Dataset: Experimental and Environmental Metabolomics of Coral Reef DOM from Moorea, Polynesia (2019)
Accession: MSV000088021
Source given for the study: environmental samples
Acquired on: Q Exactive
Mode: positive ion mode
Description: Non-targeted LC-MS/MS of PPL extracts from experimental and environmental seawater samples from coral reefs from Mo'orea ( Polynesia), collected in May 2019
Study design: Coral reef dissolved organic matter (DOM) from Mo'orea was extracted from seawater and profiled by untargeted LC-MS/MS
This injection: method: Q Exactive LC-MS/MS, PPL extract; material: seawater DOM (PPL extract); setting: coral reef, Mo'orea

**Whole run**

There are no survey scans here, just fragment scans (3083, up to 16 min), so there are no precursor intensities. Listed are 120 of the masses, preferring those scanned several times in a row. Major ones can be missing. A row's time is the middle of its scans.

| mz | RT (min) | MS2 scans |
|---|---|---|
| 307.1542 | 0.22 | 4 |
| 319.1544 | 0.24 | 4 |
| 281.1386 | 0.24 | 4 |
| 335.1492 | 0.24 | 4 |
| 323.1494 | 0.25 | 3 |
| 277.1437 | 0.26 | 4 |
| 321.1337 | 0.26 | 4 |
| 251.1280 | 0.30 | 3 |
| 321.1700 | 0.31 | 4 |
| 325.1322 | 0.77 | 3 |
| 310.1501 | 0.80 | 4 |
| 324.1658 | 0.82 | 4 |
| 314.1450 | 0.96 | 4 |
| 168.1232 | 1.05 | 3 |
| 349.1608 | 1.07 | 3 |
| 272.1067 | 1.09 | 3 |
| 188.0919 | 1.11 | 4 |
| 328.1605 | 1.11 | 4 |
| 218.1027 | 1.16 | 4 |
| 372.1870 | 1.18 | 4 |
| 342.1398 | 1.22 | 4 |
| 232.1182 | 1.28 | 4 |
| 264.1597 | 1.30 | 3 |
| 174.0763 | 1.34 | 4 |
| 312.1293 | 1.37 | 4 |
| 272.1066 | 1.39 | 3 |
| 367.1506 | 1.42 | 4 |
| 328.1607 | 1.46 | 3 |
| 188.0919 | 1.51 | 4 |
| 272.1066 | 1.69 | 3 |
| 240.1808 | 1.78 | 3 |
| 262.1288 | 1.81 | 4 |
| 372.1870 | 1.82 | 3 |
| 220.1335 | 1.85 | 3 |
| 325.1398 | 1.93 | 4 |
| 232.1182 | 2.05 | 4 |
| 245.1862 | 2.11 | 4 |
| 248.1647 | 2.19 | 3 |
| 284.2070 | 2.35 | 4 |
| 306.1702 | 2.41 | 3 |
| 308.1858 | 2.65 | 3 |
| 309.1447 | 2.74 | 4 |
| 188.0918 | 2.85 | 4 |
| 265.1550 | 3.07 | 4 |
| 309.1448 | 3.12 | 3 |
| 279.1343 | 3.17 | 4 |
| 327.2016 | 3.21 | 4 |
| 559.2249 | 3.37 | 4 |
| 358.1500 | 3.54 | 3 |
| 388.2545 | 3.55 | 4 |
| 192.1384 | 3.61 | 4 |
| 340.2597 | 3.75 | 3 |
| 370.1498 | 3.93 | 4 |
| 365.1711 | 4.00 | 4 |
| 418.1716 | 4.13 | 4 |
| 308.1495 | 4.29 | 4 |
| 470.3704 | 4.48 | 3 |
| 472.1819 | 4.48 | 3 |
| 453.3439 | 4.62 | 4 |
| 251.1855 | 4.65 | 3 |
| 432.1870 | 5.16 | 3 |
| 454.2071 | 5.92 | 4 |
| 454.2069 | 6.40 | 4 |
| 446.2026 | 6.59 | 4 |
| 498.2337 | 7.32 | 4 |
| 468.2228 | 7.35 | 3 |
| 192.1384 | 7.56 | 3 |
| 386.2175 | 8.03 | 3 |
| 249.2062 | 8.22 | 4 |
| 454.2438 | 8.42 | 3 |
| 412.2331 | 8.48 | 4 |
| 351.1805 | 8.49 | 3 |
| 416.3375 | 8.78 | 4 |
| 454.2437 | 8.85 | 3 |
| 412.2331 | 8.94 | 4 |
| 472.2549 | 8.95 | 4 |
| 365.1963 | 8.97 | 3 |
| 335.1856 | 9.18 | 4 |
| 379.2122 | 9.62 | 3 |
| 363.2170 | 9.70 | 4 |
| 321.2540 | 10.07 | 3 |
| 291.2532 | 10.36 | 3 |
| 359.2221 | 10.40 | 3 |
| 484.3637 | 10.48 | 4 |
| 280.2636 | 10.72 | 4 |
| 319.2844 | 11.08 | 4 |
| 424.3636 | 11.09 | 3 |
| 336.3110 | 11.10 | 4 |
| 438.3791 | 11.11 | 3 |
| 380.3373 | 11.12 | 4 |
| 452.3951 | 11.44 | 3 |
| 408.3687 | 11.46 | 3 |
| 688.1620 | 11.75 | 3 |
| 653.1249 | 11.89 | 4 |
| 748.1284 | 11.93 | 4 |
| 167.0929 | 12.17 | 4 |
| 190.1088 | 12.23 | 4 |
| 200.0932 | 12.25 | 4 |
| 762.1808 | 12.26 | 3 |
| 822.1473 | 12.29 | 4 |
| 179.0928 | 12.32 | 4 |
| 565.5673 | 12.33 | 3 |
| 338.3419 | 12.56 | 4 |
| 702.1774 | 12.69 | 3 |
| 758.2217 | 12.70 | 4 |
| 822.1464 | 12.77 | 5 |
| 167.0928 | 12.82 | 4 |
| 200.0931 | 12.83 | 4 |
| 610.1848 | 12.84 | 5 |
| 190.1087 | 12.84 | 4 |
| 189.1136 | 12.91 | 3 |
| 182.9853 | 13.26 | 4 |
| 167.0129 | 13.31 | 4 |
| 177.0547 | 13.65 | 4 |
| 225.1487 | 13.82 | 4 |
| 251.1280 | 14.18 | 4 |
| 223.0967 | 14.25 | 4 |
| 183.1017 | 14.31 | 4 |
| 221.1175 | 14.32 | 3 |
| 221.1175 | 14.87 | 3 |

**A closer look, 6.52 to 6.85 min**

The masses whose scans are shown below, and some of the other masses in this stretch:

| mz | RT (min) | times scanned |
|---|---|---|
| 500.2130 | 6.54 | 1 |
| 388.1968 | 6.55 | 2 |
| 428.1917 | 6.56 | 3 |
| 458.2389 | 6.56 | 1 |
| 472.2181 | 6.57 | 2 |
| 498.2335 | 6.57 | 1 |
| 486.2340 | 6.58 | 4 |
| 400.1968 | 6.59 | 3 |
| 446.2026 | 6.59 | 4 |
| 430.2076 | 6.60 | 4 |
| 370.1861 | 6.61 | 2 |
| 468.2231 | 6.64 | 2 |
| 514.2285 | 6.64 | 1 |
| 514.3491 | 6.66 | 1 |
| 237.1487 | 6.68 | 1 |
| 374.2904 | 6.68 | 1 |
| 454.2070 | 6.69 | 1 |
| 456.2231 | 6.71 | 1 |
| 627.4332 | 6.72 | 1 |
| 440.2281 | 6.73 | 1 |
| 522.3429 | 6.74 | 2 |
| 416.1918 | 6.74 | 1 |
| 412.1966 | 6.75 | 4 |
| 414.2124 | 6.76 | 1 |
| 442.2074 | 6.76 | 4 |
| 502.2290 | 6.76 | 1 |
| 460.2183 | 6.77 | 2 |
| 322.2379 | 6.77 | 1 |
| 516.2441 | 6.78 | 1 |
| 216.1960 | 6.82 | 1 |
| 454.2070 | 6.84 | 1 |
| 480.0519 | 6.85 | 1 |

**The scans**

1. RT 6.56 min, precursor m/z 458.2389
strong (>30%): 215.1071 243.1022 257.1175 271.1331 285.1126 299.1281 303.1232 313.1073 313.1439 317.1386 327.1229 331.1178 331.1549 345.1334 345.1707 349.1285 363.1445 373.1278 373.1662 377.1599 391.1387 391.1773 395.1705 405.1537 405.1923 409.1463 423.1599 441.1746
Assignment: C22H36NO9+; most likely C22H32O9 as [M+NH4]+. No structure assigned.

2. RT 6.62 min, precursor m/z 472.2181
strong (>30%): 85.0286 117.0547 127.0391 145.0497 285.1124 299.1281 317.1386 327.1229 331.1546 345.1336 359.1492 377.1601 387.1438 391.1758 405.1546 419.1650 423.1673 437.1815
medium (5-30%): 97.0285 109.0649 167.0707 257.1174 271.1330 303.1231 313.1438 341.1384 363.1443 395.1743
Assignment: C22H34NO10+; most likely C22H30O10 as [M+NH4]+. No structure assigned. (p = 0.97).
Peak assignments:
  m/z 85.0286 C4H5O2+
  m/z 97.0285 C5H5O2+
  m/z 109.0649 C7H9O+
  m/z 117.0547 C5H9O3+
  m/z 127.0391 C6H7O3+
  m/z 145.0497 C6H9O4+
  m/z 167.0707 C9H11O3+
  m/z 257.1174 C16H17O3+
  m/z 313.1438 C19H21O4+
  m/z 327.1229 C19H19O5+
  m/z 331.1546 C19H23O5+
  m/z 341.1384 C20H21O5+
  m/z 345.1336 C19H21O6+
  m/z 359.1492 C20H23O6+
  m/z 363.1443 C19H23O7+
  m/z 377.1601 C20H25O7+
  m/z 387.1438 C21H23O7+
  m/z 391.1758 C21H27O7+
  m/z 405.1546 C21H25O8+
  m/z 437.1815 C22H29O9+ (loss of H2O + NH3)

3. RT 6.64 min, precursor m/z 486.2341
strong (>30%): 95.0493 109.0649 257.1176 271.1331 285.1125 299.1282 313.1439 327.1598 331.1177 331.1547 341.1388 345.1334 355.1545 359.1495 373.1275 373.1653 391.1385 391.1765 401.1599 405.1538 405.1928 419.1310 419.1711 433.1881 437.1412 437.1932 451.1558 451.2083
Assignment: C23H36NO10+; most likely C23H32O10 as [M+NH4]+. No structure assigned. (p = 0.95).
Peak assignments:
  m/z 95.0493 C6H7O+
  m/z 109.0649 C7H9O+
  m/z 257.1176 C16H17O3+
  m/z 327.1598 C20H23O4+
  m/z 341.1388 C20H21O5+
  m/z 355.1545 C21H23O5+
  m/z 359.1495 C20H23O6+
  m/z 373.1275 C20H21O7+
  m/z 373.1653 C21H25O6+
  m/z 391.1385 C20H23O8+
  m/z 391.1765 C21H27O7+
  m/z 401.1599 C22H25O7+
  m/z 405.1538 C21H25O8+
  m/z 419.1711 C22H27O8+

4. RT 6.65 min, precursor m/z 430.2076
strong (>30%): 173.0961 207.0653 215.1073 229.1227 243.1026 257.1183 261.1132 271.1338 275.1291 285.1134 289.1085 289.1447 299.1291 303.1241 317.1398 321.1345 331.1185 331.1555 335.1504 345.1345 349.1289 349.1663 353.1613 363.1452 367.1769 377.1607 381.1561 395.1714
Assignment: C20H32NO9+; most likely C20H28O9 as [M+NH4]+. No structure assigned. (p = 0.98).
Peak assignments:
  m/z 173.0961 C12H13O+
  m/z 207.0653 C11H11O4+
  m/z 215.1073 C14H15O2+
  m/z 229.1227 C15H17O2+
  m/z 271.1338 C17H19O3+
  m/z 285.1134 C17H17O4+
  m/z 289.1447 C17H21O4+
  m/z 299.1291 C18H19O4+
  m/z 321.1345 C17H21O6+
  m/z 331.1185 C18H19O6+
  m/z 345.1345 C19H21O6+
  m/z 349.1289 C18H21O7+
  m/z 363.1452 C19H23O7+
  m/z 377.1607 C20H25O7+ (loss of 2 H2O + NH3)
  m/z 395.1714 C20H27O8+ (loss of H2O + NH3)

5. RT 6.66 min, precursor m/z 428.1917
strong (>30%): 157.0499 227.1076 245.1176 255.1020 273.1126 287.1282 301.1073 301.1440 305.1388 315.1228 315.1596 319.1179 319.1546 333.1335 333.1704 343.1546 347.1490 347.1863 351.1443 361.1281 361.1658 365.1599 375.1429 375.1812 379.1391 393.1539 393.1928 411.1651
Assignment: C20H30NO9+; most likely C20H26O9 as [M+NH4]+. No structure assigned. (p = 0.95).
Peak assignments:
  m/z 157.0499 C7H9O4+
  m/z 227.1076 C15H15O2+
  m/z 245.1176 C15H17O3+
  m/z 287.1282 C17H19O4+
  m/z 301.1073 C17H17O5+
  m/z 301.1440 C18H21O4+
  m/z 305.1388 C17H21O5+
  m/z 315.1228 C18H19O5+
  m/z 315.1596 C19H23O4+
  m/z 319.1179 C17H19O6+
  m/z 319.1546 C18H23O5+
  m/z 333.1335 C18H21O6+
  m/z 333.1704 C19H25O5+ (loss of CH5NO4)
  m/z 347.1490 C19H23O6+
  m/z 351.1443 C18H23O7+ (loss of C2H7NO2)
  m/z 361.1281 C19H21O7+
  m/z 365.1599 C19H25O7+ (loss of CH5NO2)
  m/z 379.1391 C19H23O8+
  m/z 393.1539 C20H25O8+ (loss of H2O + NH3)
  m/z 411.1651 C20H27O9+ (loss of NH3)

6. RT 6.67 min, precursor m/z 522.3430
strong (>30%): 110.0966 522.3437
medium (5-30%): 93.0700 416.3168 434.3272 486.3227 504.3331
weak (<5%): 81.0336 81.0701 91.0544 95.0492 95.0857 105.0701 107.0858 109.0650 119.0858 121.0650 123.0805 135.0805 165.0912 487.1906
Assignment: The ion is C29H48NO7+. (p = 0.99).
Peak assignments:
  m/z 81.0701 C6H9+
  m/z 93.0700 C7H9+
  m/z 95.0492 C6H7O+
  m/z 109.0650 C7H9O+
  m/z 110.0966 C7H12N+
  m/z 416.3168 C26H42NO3+
  m/z 434.3272 C26H44NO4+ (loss of C3H4O3)
  m/z 486.3227 C29H44NO5+ (loss of 2 H2O)
  m/z 504.3331 C29H46NO6+ (loss of H2O)
  m/z 522.3437 precursor

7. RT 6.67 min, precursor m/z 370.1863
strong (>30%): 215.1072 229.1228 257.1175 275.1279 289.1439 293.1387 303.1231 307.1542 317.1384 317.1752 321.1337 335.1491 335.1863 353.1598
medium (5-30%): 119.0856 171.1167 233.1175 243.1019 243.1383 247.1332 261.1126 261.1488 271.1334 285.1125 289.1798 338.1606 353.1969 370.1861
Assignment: The ion is C18H28NO7+. (p = 1.00).
Peak assignments:
  m/z 119.0856 C9H11+
  m/z 171.1167 C13H15+
  m/z 229.1228 C15H17O2+
  m/z 233.1175 C14H17O3+
  m/z 243.1019 C15H15O3+
  m/z 243.1383 C16H19O2+
  m/z 247.1332 C15H19O3+
  m/z 257.1175 C16H17O3+
  m/z 261.1126 C15H17O4+
  m/z 261.1488 C16H21O3+
  m/z 271.1334 C17H19O3+
  m/z 275.1279 C16H19O4+
  m/z 285.1125 C17H17O4+
  m/z 289.1439 C17H21O4+
  m/z 293.1387 C16H21O5+ (loss of C2H7NO2)
  m/z 303.1231 C17H19O5+
  m/z 307.1542 C17H23O5+ (loss of CH5NO2)
  m/z 317.1384 C18H21O5+ (loss of 2 H2O + NH3)
  m/z 321.1337 C17H21O6+
  m/z 335.1491 C18H23O6+ (loss of H2O + NH3)
  m/z 338.1606 C17H24NO6+ (loss of CH4O)
  m/z 353.1598 C18H25O7+ (loss of NH3)
  m/z 370.1861 precursor

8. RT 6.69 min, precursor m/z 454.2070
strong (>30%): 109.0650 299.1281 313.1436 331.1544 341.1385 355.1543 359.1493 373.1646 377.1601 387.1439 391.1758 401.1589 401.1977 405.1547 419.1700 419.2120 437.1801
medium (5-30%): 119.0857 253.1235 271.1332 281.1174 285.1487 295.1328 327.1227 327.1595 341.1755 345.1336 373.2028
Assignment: C22H32NO9+; most likely C22H28O9 as [M+NH4]+. No structure assigned. (p = 0.99).
Peak assignments:
  m/z 109.0650 C7H9O+
  m/z 119.0857 C9H11+
  m/z 271.1332 C17H19O3+
  m/z 285.1487 C18H21O3+
  m/z 295.1328 C19H19O3+
  m/z 313.1436 C19H21O4+
  m/z 327.1227 C19H19O5+
  m/z 327.1595 C20H23O4+
  m/z 331.1544 C19H23O5+
  m/z 341.1385 C20H21O5+
  m/z 341.1755 C21H25O4+
  m/z 345.1336 C19H21O6+
  m/z 355.1543 C21H23O5+
  m/z 359.1493 C20H23O6+
  m/z 373.1646 C21H25O6+
  m/z 377.1601 C20H25O7+ (loss of C2H7NO2)
  m/z 387.1439 C21H23O7+
  m/z 391.1758 C21H27O7+ (loss of CH5NO2)
  m/z 401.1589 C22H25O7+ (loss of 2 H2O + NH3)
  m/z 405.1547 C21H25O8+
  m/z 419.1700 C22H27O8+ (loss of H2O + NH3)
  m/z 437.1801 C22H29O9+ (loss of NH3)

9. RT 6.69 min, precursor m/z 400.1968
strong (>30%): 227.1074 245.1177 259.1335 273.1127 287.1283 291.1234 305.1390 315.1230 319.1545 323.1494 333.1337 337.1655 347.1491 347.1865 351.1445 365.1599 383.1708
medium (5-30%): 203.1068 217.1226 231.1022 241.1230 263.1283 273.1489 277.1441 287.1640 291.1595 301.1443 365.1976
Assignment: C19H30NO8+; most likely C19H26O8 as [M+NH4]+. No structure assigned. (p = 0.96).
Peak assignments:
  m/z 203.1068 C13H15O2+
  m/z 217.1226 C14H17O2+
  m/z 241.1230 C16H17O2+
  m/z 259.1335 C16H19O3+
  m/z 263.1283 C15H19O4+
  m/z 273.1127 C16H17O4+
  m/z 273.1489 C17H21O3+
  m/z 277.1441 C16H21O4+
  m/z 287.1283 C17H19O4+
  m/z 287.1640 C18H23O3+
  m/z 291.1234 C16H19O5+
  m/z 291.1595 C17H23O4+
  m/z 301.1443 C18H21O4+
  m/z 305.1390 C17H21O5+
  m/z 315.1230 C18H19O5+
  m/z 319.1545 C18H23O5+
  m/z 323.1494 C17H23O6+ (loss of C2H7NO2)
  m/z 333.1337 C18H21O6+
  m/z 337.1655 C18H25O6+ (loss of CH5NO2)
  m/z 347.1491 C19H23O6+ (loss of 2 H2O + NH3)
  m/z 351.1445 C18H23O7+
  m/z 365.1599 C19H25O7+ (loss of H2O + NH3)
  m/z 383.1708 C19H27O8+ (loss of NH3)

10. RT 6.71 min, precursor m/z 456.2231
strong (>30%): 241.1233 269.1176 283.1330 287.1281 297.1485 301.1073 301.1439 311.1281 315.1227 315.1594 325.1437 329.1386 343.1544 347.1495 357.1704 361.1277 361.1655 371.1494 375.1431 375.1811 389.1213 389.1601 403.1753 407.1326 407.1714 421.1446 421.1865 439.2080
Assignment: C22H34NO9+; most likely C22H30O9 as [M+NH4]+. No structure assigned. (p = 0.98).
Peak assignments:
  m/z 241.1233 C16H17O2+
  m/z 297.1485 C19H21O3+
  m/z 311.1281 C19H19O4+
  m/z 315.1594 C19H23O4+
  m/z 325.1437 C20H21O4+
  m/z 329.1386 C19H21O5+
  m/z 343.1544 C20H23O5+
  m/z 347.1495 C19H23O6+
  m/z 357.1704 C21H25O5+
  m/z 361.1277 C19H21O7+
  m/z 361.1655 C20H25O6+
  m/z 371.1494 C21H23O6+
  m/z 375.1811 C21H27O6+
  m/z 389.1601 C21H25O7+
  m/z 403.1753 C22H27O7+ (loss of 2 H2O + NH3)
  m/z 407.1714 C21H27O8+
  m/z 421.1865 C22H29O8+ (loss of H2O + NH3)

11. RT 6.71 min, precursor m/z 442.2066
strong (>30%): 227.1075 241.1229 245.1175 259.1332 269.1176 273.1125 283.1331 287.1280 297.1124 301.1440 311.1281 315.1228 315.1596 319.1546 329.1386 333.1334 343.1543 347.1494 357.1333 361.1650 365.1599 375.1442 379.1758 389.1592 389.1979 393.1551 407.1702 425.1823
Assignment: C21H32NO9+; most likely C21H28O9 as [M+NH4]+. No structure assigned. (p = 0.98).
Peak assignments:
  m/z 227.1075 C15H15O2+
  m/z 241.1229 C16H17O2+
  m/z 245.1175 C15H17O3+
  m/z 259.1332 C16H19O3+
  m/z 283.1331 C18H19O3+
  m/z 297.1124 C18H17O4+
  m/z 301.1440 C18H21O4+
  m/z 311.1281 C19H19O4+
  m/z 315.1228 C18H19O5+
  m/z 315.1596 C19H23O4+
  m/z 319.1546 C18H23O5+
  m/z 329.1386 C19H21O5+
  m/z 333.1334 C18H21O6+
  m/z 343.1543 C20H23O5+
  m/z 347.1494 C19H23O6+
  m/z 357.1333 C20H21O6+
  m/z 361.1650 C20H25O6+
  m/z 365.1599 C19H25O7+ (loss of C2H7NO2)
  m/z 375.1442 C20H23O7+
  m/z 379.1758 C20H27O7+ (loss of CH5NO2)
  m/z 389.1592 C21H25O7+ (loss of 2 H2O + NH3)
  m/z 393.1551 C20H25O8+
  m/z 407.1702 C21H27O8+ (loss of H2O + NH3)
  m/z 425.1823 C21H29O9+ (loss of NH3)

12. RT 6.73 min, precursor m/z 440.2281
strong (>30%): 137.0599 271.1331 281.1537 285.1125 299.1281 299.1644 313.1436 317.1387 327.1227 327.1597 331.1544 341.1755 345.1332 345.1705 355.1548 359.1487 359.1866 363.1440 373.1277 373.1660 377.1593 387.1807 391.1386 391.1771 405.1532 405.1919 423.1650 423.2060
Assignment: C22H34NO8+; most likely C22H30O8 as [M+NH4]+. No structure assigned. (p = 0.97).
Peak assignments:
  m/z 137.0599 C8H9O2+
  m/z 281.1537 C19H21O2+
  m/z 299.1644 C19H23O3+
  m/z 313.1436 C19H21O4+
  m/z 327.1227 C19H19O5+
  m/z 327.1597 C20H23O4+
  m/z 331.1544 C19H23O5+
  m/z 341.1755 C21H25O4+
  m/z 345.1332 C19H21O6+
  m/z 345.1705 C20H25O5+
  m/z 355.1548 C21H23O5+
  m/z 359.1487 C20H23O6+
  m/z 359.1866 C21H27O5+
  m/z 363.1440 C19H23O7+
  m/z 373.1660 C21H25O6+
  m/z 377.1593 C20H25O7+
  m/z 387.1807 C22H27O6+ (loss of 2 H2O + NH3)
  m/z 405.1919 C22H29O7+ (loss of H2O + NH3)

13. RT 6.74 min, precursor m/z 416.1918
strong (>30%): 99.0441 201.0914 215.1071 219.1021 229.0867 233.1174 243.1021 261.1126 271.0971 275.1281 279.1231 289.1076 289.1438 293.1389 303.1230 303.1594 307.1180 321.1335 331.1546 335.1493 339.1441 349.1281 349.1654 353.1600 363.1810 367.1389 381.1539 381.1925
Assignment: C19H30NO9+; most likely C19H26O9 as [M+NH4]+. No structure assigned. (p = 0.98).
Peak assignments:
  m/z 99.0441 C5H7O2+
  m/z 201.0914 C13H13O2+
  m/z 215.1071 C14H15O2+
  m/z 219.1021 C13H15O3+
  m/z 233.1174 C14H17O3+
  m/z 271.0971 C16H15O4+
  m/z 275.1281 C16H19O4+
  m/z 279.1231 C15H19O5+
  m/z 289.1076 C16H17O5+
  m/z 289.1438 C17H21O4+
  m/z 293.1389 C16H21O5+
  m/z 303.1230 C17H19O5+
  m/z 303.1594 C18H23O4+
  m/z 307.1180 C16H19O6+
  m/z 321.1335 C17H21O6+
  m/z 335.1493 C18H23O6+
  m/z 339.1441 C17H23O7+ (loss of C2H7NO2)
  m/z 349.1281 C18H21O7+
  m/z 353.1600 C18H25O7+ (loss of CH5NO2)
  m/z 367.1389 C18H23O8+
  m/z 381.1539 C19H25O8+ (loss of H2O + NH3)

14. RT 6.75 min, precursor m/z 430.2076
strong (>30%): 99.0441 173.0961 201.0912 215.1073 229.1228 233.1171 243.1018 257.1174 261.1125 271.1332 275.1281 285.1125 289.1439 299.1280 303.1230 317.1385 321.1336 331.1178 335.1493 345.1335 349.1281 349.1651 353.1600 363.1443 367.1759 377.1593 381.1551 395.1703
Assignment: C20H32NO9+; most likely C20H28O9 as [M+NH4]+. No structure assigned. (p = 0.95).
Peak assignments:
  m/z 99.0441 C5H7O2+
  m/z 173.0961 C12H13O+
  m/z 201.0912 C13H13O2+
  m/z 215.1073 C14H15O2+
  m/z 229.1228 C15H17O2+
  m/z 233.1171 C14H17O3+
  m/z 271.1332 C17H19O3+
  m/z 285.1125 C17H17O4+
  m/z 289.1439 C17H21O4+
  m/z 299.1280 C18H19O4+
  m/z 303.1230 C17H19O5+
  m/z 317.1385 C18H21O5+
  m/z 321.1336 C17H21O6+
  m/z 331.1178 C18H19O6+
  m/z 335.1493 C18H23O6+
  m/z 345.1335 C19H21O6+
  m/z 349.1281 C18H21O7+
  m/z 349.1651 C19H25O6+
  m/z 353.1600 C18H25O7+ (loss of C2H7NO2)
  m/z 363.1443 C19H23O7+
  m/z 367.1759 C19H27O7+ (loss of CH5NO2)
  m/z 377.1593 C20H25O7+ (loss of 2 H2O + NH3)
  m/z 381.1551 C19H25O8+
  m/z 395.1703 C20H27O8+ (loss of H2O + NH3)

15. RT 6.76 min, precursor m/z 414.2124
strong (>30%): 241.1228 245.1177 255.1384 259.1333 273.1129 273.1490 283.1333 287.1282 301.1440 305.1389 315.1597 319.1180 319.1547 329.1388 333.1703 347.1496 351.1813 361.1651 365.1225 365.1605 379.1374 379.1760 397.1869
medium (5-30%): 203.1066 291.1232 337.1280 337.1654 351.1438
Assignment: C20H32NO8+; most likely C20H28O8 as [M+NH4]+. No structure assigned. (p = 0.99).
Peak assignments:
  m/z 203.1066 C13H15O2+
  m/z 255.1384 C17H19O2+
  m/z 273.1490 C17H21O3+
  m/z 283.1333 C18H19O3+
  m/z 287.1282 C17H19O4+
  m/z 301.1440 C18H21O4+
  m/z 305.1389 C17H21O5+
  m/z 315.1597 C19H23O4+
  m/z 319.1180 C17H19O6+
  m/z 319.1547 C18H23O5+
  m/z 329.1388 C19H21O5+
  m/z 333.1703 C19H25O5+
  m/z 337.1280 C17H21O7+
  m/z 337.1654 C18H25O6+ (loss of C2H7NO2)
  m/z 347.1496 C19H23O6+
  m/z 351.1438 C18H23O7+
  m/z 351.1813 C19H27O6+ (loss of CH5NO2)
  m/z 361.1651 C20H25O6+ (loss of 2 H2O + NH3)
  m/z 365.1605 C19H25O7+
  m/z 379.1760 C20H27O7+ (loss of H2O + NH3)
  m/z 397.1869 C20H29O8+ (loss of NH3)

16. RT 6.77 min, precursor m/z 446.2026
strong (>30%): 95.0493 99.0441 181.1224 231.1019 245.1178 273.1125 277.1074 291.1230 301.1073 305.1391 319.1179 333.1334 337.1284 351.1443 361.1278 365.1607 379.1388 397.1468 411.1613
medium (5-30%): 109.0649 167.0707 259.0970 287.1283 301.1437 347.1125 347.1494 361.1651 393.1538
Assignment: C20H32NO10+; most likely C20H28O10 as [M+NH4]+. No structure assigned. (p = 0.95).
Peak assignments:
  m/z 95.0493 C6H7O+
  m/z 99.0441 C5H7O2+
  m/z 109.0649 C7H9O+
  m/z 167.0707 C9H11O3+
  m/z 181.1224 C11H17O2+
  m/z 231.1019 C14H15O3+
  m/z 245.1178 C15H17O3+
  m/z 287.1283 C17H19O4+
  m/z 301.1073 C17H17O5+
  m/z 301.1437 C18H21O4+
  m/z 305.1391 C17H21O5+
  m/z 319.1179 C17H19O6+
  m/z 333.1334 C18H21O6+
  m/z 337.1284 C17H21O7+
  m/z 347.1125 C18H19O7+
  m/z 347.1494 C19H23O6+
  m/z 351.1443 C18H23O7+
  m/z 361.1278 C19H21O7+
  m/z 365.1607 C19H25O7+
  m/z 379.1388 C19H23O8+
  m/z 393.1538 C20H25O8+ (loss of 2 H2O + NH3)

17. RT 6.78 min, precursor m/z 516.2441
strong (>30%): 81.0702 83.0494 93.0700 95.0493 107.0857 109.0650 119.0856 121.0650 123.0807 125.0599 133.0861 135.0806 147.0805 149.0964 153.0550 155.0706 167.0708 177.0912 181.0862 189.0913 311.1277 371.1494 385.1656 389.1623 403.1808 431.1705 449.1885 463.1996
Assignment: The ion is C24H38NO11+. (p = 0.99).
Peak assignments:
  m/z 81.0702 C6H9+
  m/z 83.0494 C5H7O+
  m/z 93.0700 C7H9+
  m/z 95.0493 C6H7O+
  m/z 107.0857 C8H11+
  m/z 109.0650 C7H9O+
  m/z 119.0856 C9H11+
  m/z 121.0650 C8H9O+
  m/z 123.0807 C8H11O+
  m/z 125.0599 C7H9O2+
  m/z 133.0861 C6H13O3+
  m/z 135.0806 C9H11O+
  m/z 147.0805 C10H11O+
  m/z 149.0964 C10H13O+
  m/z 153.0550 C8H9O3+
  m/z 155.0706 C8H11O3+
  m/z 167.0708 C9H11O3+
  m/z 177.0912 C11H13O2+
  m/z 181.0862 C10H13O3+
  m/z 189.0913 C12H13O2+
  m/z 371.1494 C21H23O6+
  m/z 385.1656 C22H25O6+
  m/z 431.1705 C23H27O8+
  m/z 449.1885 C19H31NO11+•

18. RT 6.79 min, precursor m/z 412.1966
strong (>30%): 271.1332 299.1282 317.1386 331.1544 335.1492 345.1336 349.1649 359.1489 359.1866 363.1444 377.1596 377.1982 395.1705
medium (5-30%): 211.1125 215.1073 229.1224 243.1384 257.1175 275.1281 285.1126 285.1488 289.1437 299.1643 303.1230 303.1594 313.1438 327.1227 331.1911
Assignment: C20H30NO8+; most likely C20H26O8 as [M+NH4]+. No structure assigned. (p = 0.97).
Peak assignments:
  m/z 211.1125 C15H15O+
  m/z 215.1073 C14H15O2+
  m/z 229.1224 C15H17O2+
  m/z 243.1384 C16H19O2+
  m/z 271.1332 C17H19O3+
  m/z 275.1281 C16H19O4+
  m/z 285.1126 C17H17O4+
  m/z 285.1488 C18H21O3+
  m/z 289.1437 C17H21O4+
  m/z 299.1282 C18H19O4+
  m/z 299.1643 C19H23O3+
  m/z 303.1230 C17H19O5+
  m/z 303.1594 C18H23O4+
  m/z 313.1438 C19H21O4+
  m/z 317.1386 C18H21O5+
  m/z 327.1227 C19H19O5+
  m/z 331.1544 C19H23O5+
  m/z 335.1492 C18H23O6+ (loss of C2H7NO2)
  m/z 345.1336 C19H21O6+
  m/z 349.1649 C19H25O6+ (loss of CH5NO2)
  m/z 359.1489 C20H23O6+ (loss of 2 H2O + NH3)
  m/z 363.1444 C19H23O7+
  m/z 377.1596 C20H25O7+ (loss of H2O + NH3)
  m/z 395.1705 C20H27O8+ (loss of NH3)

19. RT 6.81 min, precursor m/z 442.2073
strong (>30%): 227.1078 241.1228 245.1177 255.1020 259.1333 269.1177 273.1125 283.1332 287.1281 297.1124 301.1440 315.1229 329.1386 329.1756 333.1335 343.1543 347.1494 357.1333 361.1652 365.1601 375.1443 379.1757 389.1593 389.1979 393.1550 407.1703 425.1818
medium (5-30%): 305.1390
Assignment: C21H32NO9+; most likely C21H28O9 as [M+NH4]+. No structure assigned. (p = 0.98).
Peak assignments:
  m/z 227.1078 C15H15O2+
  m/z 241.1228 C16H17O2+
  m/z 245.1177 C15H17O3+
  m/z 259.1333 C16H19O3+
  m/z 283.1332 C18H19O3+
  m/z 297.1124 C18H17O4+
  m/z 301.1440 C18H21O4+
  m/z 305.1390 C17H21O5+
  m/z 315.1229 C18H19O5+
  m/z 329.1386 C19H21O5+
  m/z 329.1756 C20H25O4+
  m/z 333.1335 C18H21O6+
  m/z 343.1543 C20H23O5+
  m/z 347.1494 C19H23O6+
  m/z 357.1333 C20H21O6+
  m/z 361.1652 C20H25O6+
  m/z 365.1601 C19H25O7+ (loss of C2H7NO2)
  m/z 375.1443 C20H23O7+
  m/z 379.1757 C20H27O7+ (loss of CH5NO2)
  m/z 389.1593 C21H25O7+ (loss of 2 H2O + NH3)
  m/z 393.1550 C20H25O8+
  m/z 407.1703 C21H27O8+ (loss of H2O + NH3)
  m/z 425.1818 C21H29O9+ (loss of NH3)

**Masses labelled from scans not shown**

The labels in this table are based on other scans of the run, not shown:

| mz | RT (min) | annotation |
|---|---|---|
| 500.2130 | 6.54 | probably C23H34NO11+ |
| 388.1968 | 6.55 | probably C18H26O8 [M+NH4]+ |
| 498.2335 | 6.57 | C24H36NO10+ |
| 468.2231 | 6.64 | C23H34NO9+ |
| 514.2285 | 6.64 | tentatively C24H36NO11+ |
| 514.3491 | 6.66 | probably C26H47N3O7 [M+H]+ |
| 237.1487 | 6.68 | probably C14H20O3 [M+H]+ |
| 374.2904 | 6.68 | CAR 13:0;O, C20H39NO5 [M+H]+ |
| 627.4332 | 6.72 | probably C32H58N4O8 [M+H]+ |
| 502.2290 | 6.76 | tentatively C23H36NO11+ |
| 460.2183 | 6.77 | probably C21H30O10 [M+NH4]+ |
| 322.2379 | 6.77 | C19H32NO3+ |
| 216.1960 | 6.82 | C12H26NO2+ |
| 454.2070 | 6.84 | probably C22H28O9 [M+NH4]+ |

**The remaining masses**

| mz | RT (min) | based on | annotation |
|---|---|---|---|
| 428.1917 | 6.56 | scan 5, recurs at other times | probably C20H26O9 [M+NH4]+ (perhaps background, or a peak's tail) |
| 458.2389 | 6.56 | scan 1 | probably C22H32O9 [M+NH4]+ |
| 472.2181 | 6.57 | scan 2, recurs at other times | probably C22H30O10 [M+NH4]+ (perhaps background, or a peak's tail) |
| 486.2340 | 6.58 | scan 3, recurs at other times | probably C23H32O10 [M+NH4]+ (perhaps background, or a peak's tail) |
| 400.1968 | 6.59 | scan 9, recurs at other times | probably C19H26O8 [M+NH4]+ (perhaps background, or a peak's tail) |
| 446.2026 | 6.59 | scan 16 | probably C20H28O10 [M+NH4]+ |
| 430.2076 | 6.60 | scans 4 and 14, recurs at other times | probably C20H28O9 [M+NH4]+ (perhaps background, or a peak's tail) |
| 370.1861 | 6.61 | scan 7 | C18H28NO7+ |
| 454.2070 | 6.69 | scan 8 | probably C22H28O9 [M+NH4]+ |
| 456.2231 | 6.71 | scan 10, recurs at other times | probably C22H30O9 [M+NH4]+ (perhaps background, or a peak's tail) |
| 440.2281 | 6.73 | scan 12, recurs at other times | probably C22H30O8 [M+NH4]+ (perhaps background, or a peak's tail) |
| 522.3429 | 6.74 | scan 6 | C29H48NO7+ |
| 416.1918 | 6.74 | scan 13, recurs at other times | probably C19H26O9 [M+NH4]+ (perhaps background, or a peak's tail) |
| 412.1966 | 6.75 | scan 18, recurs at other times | probably C20H26O8 [M+NH4]+ (perhaps background, or a peak's tail) |
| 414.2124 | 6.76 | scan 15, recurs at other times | probably C20H28O8 [M+NH4]+ (perhaps background, or a peak's tail) |
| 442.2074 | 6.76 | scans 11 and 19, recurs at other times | probably C21H28O9 [M+NH4]+ (perhaps background, or a peak's tail) |
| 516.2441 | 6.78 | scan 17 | C24H38NO11+ |
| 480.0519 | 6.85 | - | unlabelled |